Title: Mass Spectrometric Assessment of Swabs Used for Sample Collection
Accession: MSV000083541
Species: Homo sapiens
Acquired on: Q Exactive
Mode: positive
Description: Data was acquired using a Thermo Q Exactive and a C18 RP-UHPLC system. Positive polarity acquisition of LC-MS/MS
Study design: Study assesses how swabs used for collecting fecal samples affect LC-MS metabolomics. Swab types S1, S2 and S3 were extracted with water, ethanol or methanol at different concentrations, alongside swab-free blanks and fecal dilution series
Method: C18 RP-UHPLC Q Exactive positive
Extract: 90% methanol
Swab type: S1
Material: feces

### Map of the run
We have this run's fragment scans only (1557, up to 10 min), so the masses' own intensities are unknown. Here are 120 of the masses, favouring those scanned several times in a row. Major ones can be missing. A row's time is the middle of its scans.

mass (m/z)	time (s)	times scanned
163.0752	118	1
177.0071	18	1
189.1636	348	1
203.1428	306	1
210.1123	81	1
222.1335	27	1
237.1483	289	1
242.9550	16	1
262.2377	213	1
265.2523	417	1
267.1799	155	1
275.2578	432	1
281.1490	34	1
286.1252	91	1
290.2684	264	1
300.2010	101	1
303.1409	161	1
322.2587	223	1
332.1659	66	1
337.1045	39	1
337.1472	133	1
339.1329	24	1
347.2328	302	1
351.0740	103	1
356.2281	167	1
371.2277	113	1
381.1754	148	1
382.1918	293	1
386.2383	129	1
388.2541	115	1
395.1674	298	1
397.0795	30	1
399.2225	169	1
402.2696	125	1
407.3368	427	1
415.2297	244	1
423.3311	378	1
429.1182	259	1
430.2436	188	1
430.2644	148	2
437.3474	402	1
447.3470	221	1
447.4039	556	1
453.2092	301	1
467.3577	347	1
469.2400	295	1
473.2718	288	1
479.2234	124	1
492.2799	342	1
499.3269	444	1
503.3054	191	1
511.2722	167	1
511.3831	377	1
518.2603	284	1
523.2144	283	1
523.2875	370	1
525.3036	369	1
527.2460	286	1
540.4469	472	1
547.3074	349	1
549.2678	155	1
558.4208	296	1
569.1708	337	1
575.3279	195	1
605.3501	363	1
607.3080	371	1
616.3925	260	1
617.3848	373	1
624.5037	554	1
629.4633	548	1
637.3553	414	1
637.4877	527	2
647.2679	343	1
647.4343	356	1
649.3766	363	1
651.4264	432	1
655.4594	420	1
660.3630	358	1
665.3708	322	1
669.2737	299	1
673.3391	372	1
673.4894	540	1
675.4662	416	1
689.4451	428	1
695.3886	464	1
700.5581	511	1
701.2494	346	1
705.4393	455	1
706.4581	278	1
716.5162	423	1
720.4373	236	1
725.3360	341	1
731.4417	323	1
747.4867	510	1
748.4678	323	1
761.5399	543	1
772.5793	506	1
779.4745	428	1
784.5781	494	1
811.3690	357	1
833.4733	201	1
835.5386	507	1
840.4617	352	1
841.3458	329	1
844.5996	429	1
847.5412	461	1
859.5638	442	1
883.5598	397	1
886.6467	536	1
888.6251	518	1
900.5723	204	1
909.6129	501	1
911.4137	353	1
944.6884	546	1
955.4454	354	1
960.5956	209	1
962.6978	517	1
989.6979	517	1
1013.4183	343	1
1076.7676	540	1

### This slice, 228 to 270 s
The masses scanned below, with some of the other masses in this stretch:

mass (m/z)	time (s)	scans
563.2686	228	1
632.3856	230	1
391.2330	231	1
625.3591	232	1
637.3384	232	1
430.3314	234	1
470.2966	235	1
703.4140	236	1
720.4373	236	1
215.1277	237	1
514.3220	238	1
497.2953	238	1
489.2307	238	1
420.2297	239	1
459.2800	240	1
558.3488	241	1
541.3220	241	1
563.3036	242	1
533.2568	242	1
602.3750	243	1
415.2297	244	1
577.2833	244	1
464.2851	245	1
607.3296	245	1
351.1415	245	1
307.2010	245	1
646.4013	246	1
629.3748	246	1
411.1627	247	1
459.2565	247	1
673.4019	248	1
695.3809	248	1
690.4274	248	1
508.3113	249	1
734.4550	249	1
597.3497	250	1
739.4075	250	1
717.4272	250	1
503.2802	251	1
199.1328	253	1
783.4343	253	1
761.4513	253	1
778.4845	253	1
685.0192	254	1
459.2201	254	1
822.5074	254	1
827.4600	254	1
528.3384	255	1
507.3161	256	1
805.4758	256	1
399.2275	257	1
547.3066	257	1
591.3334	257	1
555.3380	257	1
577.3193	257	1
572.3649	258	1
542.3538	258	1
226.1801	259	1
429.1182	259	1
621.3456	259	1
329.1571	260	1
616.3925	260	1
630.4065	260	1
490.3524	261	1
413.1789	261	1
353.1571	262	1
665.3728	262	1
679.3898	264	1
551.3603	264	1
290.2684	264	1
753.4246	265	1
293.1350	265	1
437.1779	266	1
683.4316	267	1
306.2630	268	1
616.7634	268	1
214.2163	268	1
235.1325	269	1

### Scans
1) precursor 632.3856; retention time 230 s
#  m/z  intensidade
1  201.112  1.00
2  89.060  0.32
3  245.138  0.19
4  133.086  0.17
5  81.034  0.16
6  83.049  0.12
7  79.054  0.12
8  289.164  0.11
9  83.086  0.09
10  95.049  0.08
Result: Ion C28H58NO14+, likely [M+NH4]+ of C28H54O14; structure open.
Chance of each structure for C28H54O14 [M+NH4]+:
- O=C(CCCCCCC(=O)OCCOCCOCCOCCOCCO)OCCOCCOCCOCCOCCO (in silico) 0.13
- O=C(O)CCCCCCC(=O)OCCOCCOCCOCCOCCOCCOCCOCCOCCOCCO (in silico) 0.06
- something else 0.81
Assigned peaks:
- 289.164 C14H25O6+
- 245.138 C12H21O5+
- 201.112 C10H17O4+
- 95.049 C6H7O+
- 89.060 C4H9O2+
- 83.086 C6H11+
- 83.049 C5H7O+
- 81.034 C5H5O+
- 79.054 C6H7+

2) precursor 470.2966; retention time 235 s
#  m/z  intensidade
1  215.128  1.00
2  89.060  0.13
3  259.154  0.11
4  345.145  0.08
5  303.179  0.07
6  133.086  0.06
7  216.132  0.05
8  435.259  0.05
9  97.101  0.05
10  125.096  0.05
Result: Ion C21H44NO10+, likely [M+NH4]+ of C21H40O10; structure open.
Chance of each structure for C21H40O10 [M+NH4]+:
- O=C(O)CCCCCCCC(=O)OCCOCCOCCOCCOCCOCCO (in silico) 0.19
- something else 0.81
Assigned peaks:
- 435.259 C21H39O9+ (loss of H2O + NH3)
- 215.128 C11H19O4+
- 125.096 C8H13O+
- 97.101 C7H13+
- 89.060 C4H9O2+

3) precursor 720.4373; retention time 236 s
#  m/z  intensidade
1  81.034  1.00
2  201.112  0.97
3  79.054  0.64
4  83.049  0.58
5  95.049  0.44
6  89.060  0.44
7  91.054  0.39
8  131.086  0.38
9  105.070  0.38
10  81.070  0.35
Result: Ranked ion formulas (unconfirmed): C32H66NO16+, score 0.55. If right, neutral C32H62O16, [M+NH4]+. If C32H66NO16+: fragment formulas: 201.112 C10H17O4+, 131.086 C10H11+, 105.070 C8H9+, 95.049 C6H7O+, 91.054 C7H7+, 89.060 C4H9O2+, 83.049 C5H7O+, 81.070 C6H9+, 81.034 C5H5O+, 79.054 C6H7+. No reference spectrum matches.

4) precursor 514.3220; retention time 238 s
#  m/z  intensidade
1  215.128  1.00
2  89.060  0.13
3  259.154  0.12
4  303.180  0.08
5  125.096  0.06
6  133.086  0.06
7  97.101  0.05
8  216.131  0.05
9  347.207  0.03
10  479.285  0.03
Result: Ion C23H48NO11+, likely [M+NH4]+ of C23H44O11; structure open.
Chance of each structure for C23H44O11 [M+NH4]+:
- O=C(O)CCCCCCCC(=O)OCCOCCOCCOCCOCCOCCOCCO (in silico) 0.15
- O=C(CCCCCCCC(=O)OCCOCCOCCOCCO)OCCOCCOCCO (in silico) 0.07
- something else 0.78
Assigned peaks:
- 259.154 C13H23O5+
- 215.128 C11H19O4+
- 125.096 C8H13O+
- 97.101 C7H13+
- 89.060 C4H9O2+

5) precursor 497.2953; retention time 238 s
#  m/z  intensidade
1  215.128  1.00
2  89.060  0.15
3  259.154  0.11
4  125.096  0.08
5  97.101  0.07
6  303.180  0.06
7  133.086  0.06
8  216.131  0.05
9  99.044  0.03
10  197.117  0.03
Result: Elutes with scan 4, and together they fit one molecule, C23H44O11, as [M+NH4]+ there and [M+H]+ here. So this ion is probably C23H45O11+.
Chance of each structure for C23H44O11 [M+H]+:
- O=C(CCCCCCCC(=O)OCCOCCOCCOCCO)OCCOCCOCCO (in silico) 0.08
- O=C(O)CCCCCCCC(=O)OCCOCCOCCOCCOCCOCCOCCO (in silico) 0.05
- something else 0.87
Assigned peaks:
- 303.180 C15H27O6+
- 259.154 C13H23O5+
- 215.128 C11H19O4+
- 125.096 C8H13O+
- 97.101 C7H13+
- 89.060 C4H9O2+

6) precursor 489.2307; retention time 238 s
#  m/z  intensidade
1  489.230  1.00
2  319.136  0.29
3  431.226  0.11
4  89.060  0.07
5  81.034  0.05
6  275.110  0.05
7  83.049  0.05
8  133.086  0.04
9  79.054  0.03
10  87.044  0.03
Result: Ion C21H38NaO11+, likely [M+Na]+ of C21H38O11; structure open.
Assigned peaks:
- 489.230 C21H38NaO11+ (precursor)
- 431.226 C19H36NaO9+ (loss of C2H2O2)
- 319.136 C12H24NaO8+
- 275.110 C10H20NaO7+
- 89.060 C4H9O2+
- 87.044 C4H7O2+
- 83.049 C5H7O+
- 81.034 C5H5O+
- 79.054 C6H7+

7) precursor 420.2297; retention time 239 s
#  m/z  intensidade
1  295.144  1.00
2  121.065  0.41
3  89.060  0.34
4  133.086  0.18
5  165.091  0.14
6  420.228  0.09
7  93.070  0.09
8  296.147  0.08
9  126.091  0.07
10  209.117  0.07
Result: Tentative composition C25H30N3O3+. This scan alone may not settle the call.
Assigned peaks:
- 420.228 C25H30N3O3+ (precursor)
- 295.144 C18H19N2O2+
- 209.117 C12H17O3+
- 165.091 C10H13O2+
- 126.091 C7H12NO+
- 121.065 C8H9O+
- 93.070 C7H9+

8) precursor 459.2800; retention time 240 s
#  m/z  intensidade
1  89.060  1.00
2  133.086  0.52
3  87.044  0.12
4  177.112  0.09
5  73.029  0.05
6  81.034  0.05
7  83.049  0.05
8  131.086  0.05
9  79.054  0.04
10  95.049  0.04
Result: Likely decaethylene glycol, OCCOCCOCCOCCOCCOCCOCCOCCOCCOCCO or a close isomer (C20H42O11, [M+H]+). Class: Organooxygen compounds.
Chance of each structure for C20H42O11 [M+H]+:
- decaethylene glycol, OCCOCCOCCOCCOCCOCCOCCOCCOCCOCCO 0.45
- something else 0.55
Assigned peaks:
- 131.086 C10H11+
- 89.060 C4H9O2+
- 87.044 C4H7O2+
- 83.049 C5H7O+
- 81.034 C5H5O+
- 73.029 C3H5O2+

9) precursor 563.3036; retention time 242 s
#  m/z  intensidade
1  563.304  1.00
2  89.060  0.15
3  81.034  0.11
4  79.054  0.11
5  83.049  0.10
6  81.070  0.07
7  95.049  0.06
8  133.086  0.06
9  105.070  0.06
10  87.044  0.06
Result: Ion C25H48NaO12+, likely [M+Na]+ of C25H48O12; structure open. This ion alone may not settle the call.
Assigned peaks:
- 563.304 C25H48NaO12+ (precursor)
- 105.070 C8H9+
- 95.049 C6H7O+
- 89.060 C4H9O2+
- 87.044 C4H7O2+
- 83.049 C5H7O+
- 81.070 C6H9+
- 81.034 C5H5O+
- 79.054 C6H7+

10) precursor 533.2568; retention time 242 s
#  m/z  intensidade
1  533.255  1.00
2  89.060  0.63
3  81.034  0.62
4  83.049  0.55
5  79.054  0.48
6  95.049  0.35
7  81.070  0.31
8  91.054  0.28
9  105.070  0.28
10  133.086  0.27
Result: By mass alone: 105.070 C8H9+, 95.049 C6H7O+, 91.054 C7H7+, 89.060 C4H9O2+, 83.049 C5H7O+, 81.070 C6H9+, 81.034 C5H5O+, 79.054 C6H7+. Commonly read as 91.054 (benzyl or tropylium), 89.060 (polyethylene glycol unit), though other structures fit. Ranked ion formulas (unconfirmed): C25H41O12+, score 0.30; C29H41O7S+, score 0.12. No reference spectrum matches.

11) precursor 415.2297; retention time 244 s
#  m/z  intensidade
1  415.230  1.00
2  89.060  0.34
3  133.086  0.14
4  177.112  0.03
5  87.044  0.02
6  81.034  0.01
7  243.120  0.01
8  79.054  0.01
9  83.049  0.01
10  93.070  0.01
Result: Ranked ion formulas (unconfirmed): C19H36NaO8+, score 0.53. If right, neutral C19H36O8, [M+Na]+. If C19H36NaO8+: fragment formulas: 89.060 C4H9O2+, 87.044 C4H7O2+. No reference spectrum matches.

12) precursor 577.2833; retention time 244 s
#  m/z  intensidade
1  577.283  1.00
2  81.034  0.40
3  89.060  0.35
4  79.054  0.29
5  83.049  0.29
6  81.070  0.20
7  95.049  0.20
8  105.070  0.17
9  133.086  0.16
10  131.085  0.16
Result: Ion C25H46NaO13+, likely [M+Na]+ of C25H46O13; structure open. This ion alone may not settle the call.
Assigned peaks:
- 577.283 C25H46NaO13+ (precursor)
- 131.085 C10H11+
- 105.070 C8H9+
- 95.049 C6H7O+
- 89.060 C4H9O2+
- 83.049 C5H7O+
- 81.070 C6H9+
- 81.034 C5H5O+
- 79.054 C6H7+

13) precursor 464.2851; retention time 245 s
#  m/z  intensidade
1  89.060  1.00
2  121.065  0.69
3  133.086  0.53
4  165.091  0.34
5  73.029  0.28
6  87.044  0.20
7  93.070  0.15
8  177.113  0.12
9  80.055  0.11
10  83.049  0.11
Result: [M+NH4]+ of C22H38O9; best candidate, uncertain: OCCOCCOCCOCCOCCOCCOCCOCCOc1ccccc1.
Chance of each structure for C22H38O9 [M+NH4]+:
- OCCOCCOCCOCCOCCOCCOCCOCCOc1ccccc1 0.57
- C#CCOCCOCCOCCOCCOCCOCCOCCOCCOCC#C 0.03
- something else 0.40
Assigned peaks:
- 165.091 C10H13O2+
- 121.065 C8H9O+
- 93.070 C7H9+
- 89.060 C4H9O2+
- 87.044 C4H7O2+
- 83.049 C5H7O+
- 73.029 C3H5O2+

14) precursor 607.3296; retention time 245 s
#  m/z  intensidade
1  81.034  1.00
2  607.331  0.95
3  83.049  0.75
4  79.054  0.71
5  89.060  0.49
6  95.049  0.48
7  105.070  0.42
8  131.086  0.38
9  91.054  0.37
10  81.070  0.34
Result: Ion C27H52NaO13+, likely [M+Na]+ of C27H52O13; structure open. This ion alone may not settle the call.
Assigned peaks:
- 607.331 C27H52NaO13+ (precursor)
- 131.086 C10H11+
- 105.070 C8H9+
- 95.049 C6H7O+
- 91.054 C7H7+
- 89.060 C4H9O2+
- 83.049 C5H7O+
- 81.070 C6H9+
- 81.034 C5H5O+
- 79.054 C6H7+

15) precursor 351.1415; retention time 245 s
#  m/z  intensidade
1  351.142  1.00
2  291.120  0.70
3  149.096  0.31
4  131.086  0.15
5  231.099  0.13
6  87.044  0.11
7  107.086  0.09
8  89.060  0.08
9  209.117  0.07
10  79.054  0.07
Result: Tentative composition C16H24NaO7+.
Assigned peaks:
- 351.142 C16H24NaO7+ (precursor)
- 291.120 C14H20NaO5+ (loss of C2H4O2)
- 231.099 C12H16NaO3+
- 209.117 C12H17O3+
- 149.096 C10H13O+
- 131.086 C10H11+
- 107.086 C8H11+
- 89.060 C4H9O2+
- 87.044 C4H7O2+
- 79.054 C6H7+

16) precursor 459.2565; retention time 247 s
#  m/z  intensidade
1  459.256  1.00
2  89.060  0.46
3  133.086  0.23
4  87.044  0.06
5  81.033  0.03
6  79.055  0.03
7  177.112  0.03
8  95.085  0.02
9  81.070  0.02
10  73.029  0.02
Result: By mass alone: 89.060 C4H9O2+, 87.044 C4H7O2+, 81.033 C5H5O+, 79.055 C6H7+. Commonly read as 89.060 (polyethylene glycol unit), though other structures fit. Ranked ion formulas (unconfirmed): C21H40NaO9+, score 0.23. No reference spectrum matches.

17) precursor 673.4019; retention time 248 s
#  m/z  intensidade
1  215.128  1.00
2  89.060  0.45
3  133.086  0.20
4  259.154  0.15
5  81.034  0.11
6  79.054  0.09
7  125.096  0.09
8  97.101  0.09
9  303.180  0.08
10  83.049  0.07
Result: Composition C31H61O15+; not identified further.
Assigned peaks:
- 303.180 C15H27O6+
- 259.154 C13H23O5+
- 215.128 C11H19O4+
- 125.096 C8H13O+
- 97.101 C7H13+
- 89.060 C4H9O2+
- 83.049 C5H7O+
- 81.034 C5H5O+
- 79.054 C6H7+

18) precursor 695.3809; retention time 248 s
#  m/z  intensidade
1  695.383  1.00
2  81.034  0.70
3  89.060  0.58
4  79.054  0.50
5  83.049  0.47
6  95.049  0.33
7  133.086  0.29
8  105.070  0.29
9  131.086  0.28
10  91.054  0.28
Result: Ion C31H60NaO15+, likely [M+Na]+ of C31H60O15; structure open. This ion alone may not settle the call.
Assigned peaks:
- 695.383 C31H60NaO15+ (precursor)
- 131.086 C10H11+
- 105.070 C8H9+
- 95.049 C6H7O+
- 91.054 C7H7+
- 89.060 C4H9O2+
- 83.049 C5H7O+
- 81.034 C5H5O+
- 79.054 C6H7+

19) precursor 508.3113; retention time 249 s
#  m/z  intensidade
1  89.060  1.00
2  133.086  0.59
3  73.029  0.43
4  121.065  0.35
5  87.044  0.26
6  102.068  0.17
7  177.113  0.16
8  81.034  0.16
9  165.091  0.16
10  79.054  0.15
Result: Ion C24H46NO10+, likely [M+NH4]+ of C24H42O10; structure open.
Assigned peaks:
- 165.091 C10H13O2+
- 121.065 C8H9O+
- 89.060 C4H9O2+
- 87.044 C4H7O2+
- 81.034 C5H5O+
- 79.054 C6H7+
- 73.029 C3H5O2+

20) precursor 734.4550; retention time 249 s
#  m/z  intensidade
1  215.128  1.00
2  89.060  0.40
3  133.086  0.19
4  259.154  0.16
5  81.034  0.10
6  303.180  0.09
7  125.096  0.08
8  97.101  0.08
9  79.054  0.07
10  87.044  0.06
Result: Ion C33H68NO16+, likely [M+NH4]+ of C33H64O16; structure open.
Assigned peaks:
- 303.180 C15H27O6+
- 259.154 C13H23O5+
- 215.128 C11H19O4+
- 125.096 C8H13O+
- 97.101 C7H13+
- 89.060 C4H9O2+
- 87.044 C4H7O2+
- 81.034 C5H5O+
- 79.054 C6H7+

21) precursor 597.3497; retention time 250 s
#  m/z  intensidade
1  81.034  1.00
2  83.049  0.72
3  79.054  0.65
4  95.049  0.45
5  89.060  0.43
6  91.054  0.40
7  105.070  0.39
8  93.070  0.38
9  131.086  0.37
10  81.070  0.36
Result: By mass alone: 131.086 C10H11+, 105.070 C8H9+, 95.049 C6H7O+, 93.070 C7H9+, 91.054 C7H7+, 89.060 C4H9O2+, 83.049 C5H7O+, 81.070 C6H9+, 81.034 C5H5O+, 79.054 C6H7+. Commonly read as 91.054 (benzyl or tropylium), 89.060 (polyethylene glycol unit), though other structures fit. Ranked ion formulas (unconfirmed): C29H49N4O9+, score 0.30. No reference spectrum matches.

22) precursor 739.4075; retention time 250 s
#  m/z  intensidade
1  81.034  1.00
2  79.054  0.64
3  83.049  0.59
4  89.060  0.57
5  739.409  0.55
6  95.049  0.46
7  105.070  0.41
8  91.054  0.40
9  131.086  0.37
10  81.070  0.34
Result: Appears at about the same time as scan 20, and the two masses fit one molecule, C33H64O16, as [M+NH4]+ there and [M+Na]+ here. So this ion is probably C33H64NaO16+.
Assigned peaks:
- 739.409 C33H64NaO16+ (precursor)
- 131.086 C10H11+
- 105.070 C8H9+
- 95.049 C6H7O+
- 91.054 C7H7+
- 89.060 C4H9O2+
- 83.049 C5H7O+
- 81.070 C6H9+
- 81.034 C5H5O+
- 79.054 C6H7+

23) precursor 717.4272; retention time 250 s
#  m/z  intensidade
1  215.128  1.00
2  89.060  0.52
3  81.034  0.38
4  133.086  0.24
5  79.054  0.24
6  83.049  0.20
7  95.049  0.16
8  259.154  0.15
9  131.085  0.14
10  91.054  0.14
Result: Comes out with scan 20, and the two masses fit one molecule, C33H64O16, as [M+NH4]+ there and [M+H]+ here. So this ion is probably C33H65O16+.
Assigned peaks:
- 259.154 C13H23O5+
- 215.128 C11H19O4+
- 131.085 C10H11+
- 95.049 C6H7O+
- 91.054 C7H7+
- 89.060 C4H9O2+
- 83.049 C5H7O+
- 81.034 C5H5O+
- 79.054 C6H7+

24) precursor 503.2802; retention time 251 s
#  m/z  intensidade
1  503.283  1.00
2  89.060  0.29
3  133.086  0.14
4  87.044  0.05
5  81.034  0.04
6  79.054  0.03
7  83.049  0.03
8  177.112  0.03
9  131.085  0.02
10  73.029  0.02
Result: By mass alone: 131.085 C10H11+, 89.060 C4H9O2+, 87.044 C4H7O2+, 83.049 C5H7O+, 81.034 C5H5O+, 79.054 C6H7+, 73.029 C3H5O2+. Commonly read as 89.060 (polyethylene glycol unit), though other structures fit. No formula scored well. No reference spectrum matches.

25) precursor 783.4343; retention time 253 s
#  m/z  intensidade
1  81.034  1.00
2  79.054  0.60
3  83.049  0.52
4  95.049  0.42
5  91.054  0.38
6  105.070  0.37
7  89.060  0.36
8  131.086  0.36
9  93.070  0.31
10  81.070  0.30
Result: Tentative composition C35H68NaO17+. This ion alone may not settle the call.
Assigned peaks:
- 131.086 C10H11+
- 105.070 C8H9+
- 95.049 C6H7O+
- 93.070 C7H9+
- 91.054 C7H7+
- 89.060 C4H9O2+
- 83.049 C5H7O+
- 81.070 C6H9+
- 81.034 C5H5O+
- 79.054 C6H7+

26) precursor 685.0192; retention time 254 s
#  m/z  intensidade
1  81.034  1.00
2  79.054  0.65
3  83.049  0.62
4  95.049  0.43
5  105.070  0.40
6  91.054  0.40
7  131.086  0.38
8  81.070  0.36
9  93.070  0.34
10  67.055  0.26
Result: By mass alone: 131.086 C10H11+, 105.070 C8H9+, 95.049 C6H7O+, 93.070 C7H9+, 91.054 C7H7+, 83.049 C5H7O+, 81.070 C6H9+, 81.034 C5H5O+, 79.054 C6H7+, 67.055 C5H7+. Commonly read as 91.054 (benzyl or tropylium), though other structures fit. No formula scored well. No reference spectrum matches.

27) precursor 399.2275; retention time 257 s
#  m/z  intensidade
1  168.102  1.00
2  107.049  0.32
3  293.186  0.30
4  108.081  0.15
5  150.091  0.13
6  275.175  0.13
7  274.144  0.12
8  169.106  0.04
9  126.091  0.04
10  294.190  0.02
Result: Ion C23H31N2O4+, likely [M+H]+ of C23H30N2O4; structure open.
Assigned peaks:
- 293.186 C16H25N2O3+
- 275.175 C16H23N2O2+
- 274.144 C16H20NO3+
- 168.102 C9H14NO2+
- 150.091 C9H12NO+
- 108.081 C7H10N+
- 107.049 C7H7O+

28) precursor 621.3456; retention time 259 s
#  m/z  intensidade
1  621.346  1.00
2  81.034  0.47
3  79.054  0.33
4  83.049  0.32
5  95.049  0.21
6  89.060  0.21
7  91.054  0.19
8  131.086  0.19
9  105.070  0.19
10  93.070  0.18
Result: Ion C28H54NaO13+, likely [M+Na]+ of C28H54O13; structure open. This ion alone may not settle the call.
Assigned peaks:
- 621.346 C28H54NaO13+ (precursor)
- 131.086 C10H11+
- 105.070 C8H9+
- 95.049 C6H7O+
- 93.070 C7H9+
- 91.054 C7H7+
- 89.060 C4H9O2+
- 83.049 C5H7O+
- 81.034 C5H5O+
- 79.054 C6H7+

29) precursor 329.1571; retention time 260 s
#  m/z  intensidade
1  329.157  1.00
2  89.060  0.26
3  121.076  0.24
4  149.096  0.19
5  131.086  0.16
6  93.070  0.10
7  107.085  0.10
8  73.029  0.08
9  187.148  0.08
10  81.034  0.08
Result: By mass alone: 149.096 C10H13O+, 131.086 C10H11+, 121.076 C7H9N2+, 107.085 C8H11+, 93.070 C7H9+, 89.060 C4H9O2+, 81.034 C5H5O+, 73.029 C3H5O2+. Commonly read as 89.060 (polyethylene glycol unit), though other structures fit. No formula scored well. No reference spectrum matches.

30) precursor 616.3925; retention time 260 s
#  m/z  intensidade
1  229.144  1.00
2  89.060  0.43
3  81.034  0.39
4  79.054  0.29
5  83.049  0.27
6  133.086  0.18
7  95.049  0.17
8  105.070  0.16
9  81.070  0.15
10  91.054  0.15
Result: Elutes with scan 28, and together they fit one molecule, C28H54O13, as [M+Na]+ there and [M+NH4]+ here. The ion is then C28H58NO13+.
Assigned peaks:
- 229.144 C12H21O4+
- 105.070 C8H9+
- 95.049 C6H7O+
- 91.054 C7H7+
- 89.060 C4H9O2+
- 83.049 C5H7O+
- 81.070 C6H9+
- 81.034 C5H5O+
- 79.054 C6H7+

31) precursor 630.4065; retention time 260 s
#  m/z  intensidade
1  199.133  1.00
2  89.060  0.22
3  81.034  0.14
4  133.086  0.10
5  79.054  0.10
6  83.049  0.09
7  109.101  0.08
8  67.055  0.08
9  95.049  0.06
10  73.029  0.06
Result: By mass alone: 109.101 C8H13+, 95.049 C6H7O+, 89.060 C4H9O2+, 83.049 C5H7O+, 81.034 C5H5O+, 79.054 C6H7+, 73.029 C3H5O2+, 67.055 C5H7+. Commonly read as 89.060 (polyethylene glycol unit), though other structures fit. No formula scored well. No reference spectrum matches.

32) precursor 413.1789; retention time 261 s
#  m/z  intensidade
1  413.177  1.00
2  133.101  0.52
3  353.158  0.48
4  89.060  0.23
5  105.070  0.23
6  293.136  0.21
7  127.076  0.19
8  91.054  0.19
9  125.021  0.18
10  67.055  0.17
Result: Neutral losses: C2H4O2 to 353.158. By mass alone: 127.076 C7H11O2+, 105.070 C8H9+, 91.054 C7H7+, 89.060 C4H9O2+, 67.055 C5H7+. Commonly read as 91.054 (benzyl or tropylium), 89.060 (polyethylene glycol unit), though other structures fit. Ranked ion formulas (unconfirmed): C18H30NaO9+, score 0.10. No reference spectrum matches.

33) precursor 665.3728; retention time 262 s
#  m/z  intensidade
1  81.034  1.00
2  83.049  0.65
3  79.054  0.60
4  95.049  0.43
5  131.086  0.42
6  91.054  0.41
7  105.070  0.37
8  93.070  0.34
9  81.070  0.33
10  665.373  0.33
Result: Ion C30H58NaO14+, likely [M+Na]+ of C30H58O14; structure open. This ion alone may not settle the call.
Assigned peaks:
- 665.373 C30H58NaO14+ (precursor)
- 131.086 C10H11+
- 105.070 C8H9+
- 95.049 C6H7O+
- 93.070 C7H9+
- 91.054 C7H7+
- 83.049 C5H7O+
- 81.070 C6H9+
- 81.034 C5H5O+
- 79.054 C6H7+

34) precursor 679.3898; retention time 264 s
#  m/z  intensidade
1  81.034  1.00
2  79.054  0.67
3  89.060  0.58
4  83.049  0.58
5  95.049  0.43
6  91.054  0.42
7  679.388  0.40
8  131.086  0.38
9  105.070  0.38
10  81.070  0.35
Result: Ranked ion formulas (unconfirmed): C33H59O14+, score 0.74. If right, neutral C33H58O14, [M+H]+. If C33H59O14+: assigned product ions: 131.086 C10H11+, 105.070 C8H9+, 95.049 C6H7O+, 91.054 C7H7+, 89.060 C4H9O2+, 83.049 C5H7O+, 81.070 C6H9+, 81.034 C5H5O+, 79.054 C6H7+. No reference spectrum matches. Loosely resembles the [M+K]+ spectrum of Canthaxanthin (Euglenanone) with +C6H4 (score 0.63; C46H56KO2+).

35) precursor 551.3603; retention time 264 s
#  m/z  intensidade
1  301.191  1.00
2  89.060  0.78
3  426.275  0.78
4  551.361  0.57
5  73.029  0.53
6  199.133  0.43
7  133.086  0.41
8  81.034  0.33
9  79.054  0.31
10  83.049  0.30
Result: By mass alone: 89.060 C4H9O2+, 83.049 C5H7O+, 81.034 C5H5O+, 79.054 C6H7+, 73.029 C3H5O2+. Commonly read as 89.060 (polyethylene glycol unit), though other structures fit. No formula scored well. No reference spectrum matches.

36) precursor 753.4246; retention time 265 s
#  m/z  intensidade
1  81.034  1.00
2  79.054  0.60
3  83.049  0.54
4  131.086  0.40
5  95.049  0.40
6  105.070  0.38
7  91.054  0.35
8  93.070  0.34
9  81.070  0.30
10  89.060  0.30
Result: By mass alone: 131.086 C10H11+, 105.070 C8H9+, 95.049 C6H7O+, 93.070 C7H9+, 91.054 C7H7+, 89.060 C4H9O2+, 83.049 C5H7O+, 81.070 C6H9+, 81.034 C5H5O+, 79.054 C6H7+. Commonly read as 91.054 (benzyl or tropylium), 89.060 (polyethylene glycol unit), though other structures fit. Ranked ion formulas (unconfirmed): C36H65O16+, score 0.38. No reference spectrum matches.

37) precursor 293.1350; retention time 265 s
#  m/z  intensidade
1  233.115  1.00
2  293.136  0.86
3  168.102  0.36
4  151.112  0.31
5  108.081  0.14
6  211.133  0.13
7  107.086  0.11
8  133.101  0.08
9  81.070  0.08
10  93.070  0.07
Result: Tentative composition C14H22NaO5+.
Assigned peaks:
- 293.136 C14H22NaO5+ (precursor)
- 233.115 C12H18NaO3+ (loss of C2H4O2)
- 211.133 C12H19O3+ (loss of C2H3NaO2)
- 151.112 C10H15O+
- 107.086 C8H11+
- 93.070 C7H9+
- 81.070 C6H9+

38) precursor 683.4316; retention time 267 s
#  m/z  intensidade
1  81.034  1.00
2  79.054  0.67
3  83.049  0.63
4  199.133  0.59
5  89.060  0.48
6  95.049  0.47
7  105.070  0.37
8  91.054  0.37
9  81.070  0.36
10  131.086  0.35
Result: By mass alone: 131.086 C10H11+, 105.070 C8H9+, 95.049 C6H7O+, 91.054 C7H7+, 89.060 C4H9O2+, 83.049 C5H7O+, 81.070 C6H9+, 81.034 C5H5O+, 79.054 C6H7+. Commonly read as 91.054 (benzyl or tropylium), 89.060 (polyethylene glycol unit), though other structures fit. Ranked ion formulas (unconfirmed): C32H63N2O13+, score 0.19. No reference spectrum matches.

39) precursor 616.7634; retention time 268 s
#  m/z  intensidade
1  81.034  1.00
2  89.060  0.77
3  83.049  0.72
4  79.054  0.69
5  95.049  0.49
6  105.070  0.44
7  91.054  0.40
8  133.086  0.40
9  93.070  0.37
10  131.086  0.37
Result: By mass alone: 131.086 C10H11+, 105.070 C8H9+, 95.049 C6H7O+, 93.070 C7H9+, 91.054 C7H7+, 89.060 C4H9O2+, 83.049 C5H7O+, 81.034 C5H5O+, 79.054 C6H7+. Commonly read as 91.054 (benzyl or tropylium), 89.060 (polyethylene glycol unit), though other structures fit. No formula scored well. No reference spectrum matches.

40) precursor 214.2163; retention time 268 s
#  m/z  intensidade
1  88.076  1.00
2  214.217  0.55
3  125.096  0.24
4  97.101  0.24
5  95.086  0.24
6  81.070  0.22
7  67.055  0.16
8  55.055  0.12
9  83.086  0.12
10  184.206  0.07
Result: Composition C13H28NO+; not identified further.
Assigned peaks:
- 214.217 C13H28NO+ (precursor)
- 184.206 C12H26N+ (loss of CH2O)
- 97.101 C7H13+
- 95.086 C7H11+
- 88.076 C4H10NO+
- 83.086 C6H11+
- 81.070 C6H9+
- 67.055 C5H7+
- 55.055 C4H7+

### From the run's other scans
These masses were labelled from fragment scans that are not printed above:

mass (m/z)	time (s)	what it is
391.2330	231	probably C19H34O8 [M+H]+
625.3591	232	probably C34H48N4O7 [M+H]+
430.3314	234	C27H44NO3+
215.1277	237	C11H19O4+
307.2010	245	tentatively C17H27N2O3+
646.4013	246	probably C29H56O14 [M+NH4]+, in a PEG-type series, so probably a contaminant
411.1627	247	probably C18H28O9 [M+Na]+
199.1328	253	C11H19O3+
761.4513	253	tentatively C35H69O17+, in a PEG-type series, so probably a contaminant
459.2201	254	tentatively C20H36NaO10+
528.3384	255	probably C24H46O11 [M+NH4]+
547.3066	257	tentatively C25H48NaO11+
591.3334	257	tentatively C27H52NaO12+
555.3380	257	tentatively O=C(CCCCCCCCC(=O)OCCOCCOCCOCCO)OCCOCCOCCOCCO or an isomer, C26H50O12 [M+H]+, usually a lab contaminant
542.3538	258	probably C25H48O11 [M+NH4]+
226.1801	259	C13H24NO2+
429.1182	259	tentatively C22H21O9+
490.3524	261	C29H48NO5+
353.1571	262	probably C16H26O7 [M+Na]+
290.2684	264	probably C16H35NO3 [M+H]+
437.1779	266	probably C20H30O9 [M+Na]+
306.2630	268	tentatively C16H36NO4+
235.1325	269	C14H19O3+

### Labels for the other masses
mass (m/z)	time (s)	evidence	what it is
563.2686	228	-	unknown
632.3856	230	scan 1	probably C28H54O14 [M+NH4]+
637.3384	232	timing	probably [M+Na]+ of the molecule that gives 632.3856 (C28H54O14)
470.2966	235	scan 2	probably C21H40O10 [M+NH4]+, in a PEG-type series, so probably a contaminant
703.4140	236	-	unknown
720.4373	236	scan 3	unknown
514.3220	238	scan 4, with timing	probably [M+NH4]+ of the molecule that gives 497.2953 (C23H44O11)
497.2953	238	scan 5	probably C23H44O11 [M+H]+
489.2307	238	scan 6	probably C21H38O11 [M+Na]+
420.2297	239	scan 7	tentatively C25H30N3O3+
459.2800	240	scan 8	likely decaethylene glycol or an isomer, C20H42O11 [M+H]+, usually a lab contaminant
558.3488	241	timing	probably [M+NH4]+ of the molecule that gives 563.3036 (C25H48O12)
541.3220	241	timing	probably [M+H]+ of the molecule that gives 563.3036 (C25H48O12)
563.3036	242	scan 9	probably C25H48O12 [M+Na]+
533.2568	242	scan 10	unknown
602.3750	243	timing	probably [M+NH4]+ of the molecule that gives 607.3296 (C27H52O13)
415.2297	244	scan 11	unknown
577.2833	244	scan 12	probably C25H46O13 [M+Na]+
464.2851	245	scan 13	tentatively OCCOCCOCCOCCOCCOCCOCCOCCOc1ccccc1, C22H38O9 [M+NH4]+, usually a lab contaminant
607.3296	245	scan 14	probably C27H52O13 [M+Na]+
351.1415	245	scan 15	tentatively C16H24NaO7+
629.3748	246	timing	probably [M+H]+ of the molecule that gives 646.4013 (C29H56O14), in a PEG-type series, so probably a contaminant
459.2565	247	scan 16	unknown
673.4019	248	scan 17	C31H61O15+, in a PEG-type series, so probably a contaminant
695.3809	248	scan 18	probably C31H60O15 [M+Na]+
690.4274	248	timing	probably [M+NH4]+ of the molecule that gives 695.3809 (C31H60O15)
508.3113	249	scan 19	probably C24H42O10 [M+NH4]+
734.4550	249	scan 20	probably C33H64O16 [M+NH4]+, in a PEG-type series, so probably a contaminant
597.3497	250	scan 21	unknown
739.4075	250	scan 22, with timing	probably [M+Na]+ of the molecule that gives 734.4550 (C33H64O16), in a PEG-type series, so probably a contaminant
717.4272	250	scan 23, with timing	probably [M+H]+ of the molecule that gives 734.4550 (C33H64O16), in a PEG-type series, so probably a contaminant
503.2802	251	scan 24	unknown
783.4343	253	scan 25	tentatively C35H68NaO17+
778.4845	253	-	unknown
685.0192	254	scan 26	unknown
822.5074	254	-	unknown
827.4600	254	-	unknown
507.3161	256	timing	probably [M+H-H2O]+ of the molecule that gives 542.3538 (C25H48O11)
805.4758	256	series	probably an ethoxylated polymer, in a series 44.026 Da apart in neutral mass
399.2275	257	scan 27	probably C23H30N2O4 [M+H]+
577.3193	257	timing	probably [M+Na]+ of the molecule that gives 555.3380 (tentatively O=C(CCCCCCCCC(=O)OCCOCCOCCOCCO)OCCOCCOCCOCCO or an isomer), usually a lab contaminant
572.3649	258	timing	probably [M+NH4]+ of the molecule that gives 555.3380 (tentatively O=C(CCCCCCCCC(=O)OCCOCCOCCOCCO)OCCOCCOCCOCCO or an isomer), usually a lab contaminant
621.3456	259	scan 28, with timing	probably [M+Na]+ of the molecule that gives 616.3925 (C28H54O13)
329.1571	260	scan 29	unknown
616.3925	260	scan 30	probably C28H54O13 [M+NH4]+
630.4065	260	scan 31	unknown
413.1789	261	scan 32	unknown
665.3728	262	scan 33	probably C30H58O14 [M+Na]+
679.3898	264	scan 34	unknown
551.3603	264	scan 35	unknown
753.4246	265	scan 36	unknown
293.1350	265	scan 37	tentatively C14H22NaO5+
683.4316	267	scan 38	unknown
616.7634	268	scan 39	unknown
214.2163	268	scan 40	C13H28NO+

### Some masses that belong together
- At 230 s, 2 masses probably come from one molecule, C28H54O14: 632.3856 [M+NH4]+ and 637.3384 [M+Na]+.
- At 238 s, 2 masses probably come from one molecule, C23H44O11: 497.2953 [M+H]+ and 514.3220 [M+NH4]+.
- At 242 s, 3 masses probably come from one molecule, C25H48O12: 563.3036 [M+Na]+, 541.3220 [M+H]+ and 558.3488 [M+NH4]+.
- At 245 s, 2 masses probably come from one molecule, C27H52O13: 607.3296 [M+Na]+ and 602.3750 [M+NH4]+.
- At 246 s, 2 masses probably come from one molecule, C29H56O14, in a PEG-type series, so probably a contaminant: 646.4013 [M+NH4]+ and 629.3748 [M+H]+.
- At 248 s, 2 masses probably come from one molecule, C31H60O15: 695.3809 [M+Na]+ and 690.4274 [M+NH4]+.
- At 249 s, 3 masses probably come from one molecule, C33H64O16, in a PEG-type series, so probably a contaminant: 734.4550 [M+NH4]+, 717.4272 [M+H]+ and 739.4075 [M+Na]+.
- At 257 s, 3 masses probably come from one molecule, tentatively O=C(CCCCCCCCC(=O)OCCOCCOCCOCCO)OCCOCCOCCOCCO or an isomer (C26H50O12), usually a lab contaminant: 555.3380 [M+H]+, 577.3193 [M+Na]+ and 572.3649 [M+NH4]+.
- At 258 s, 2 masses probably come from one molecule, C25H48O11: 542.3538 [M+NH4]+ and 507.3161 [M+H-H2O]+.
- At 260 s, 2 masses probably come from one molecule, C28H54O13: 616.3925 [M+NH4]+ and 621.3456 [M+Na]+.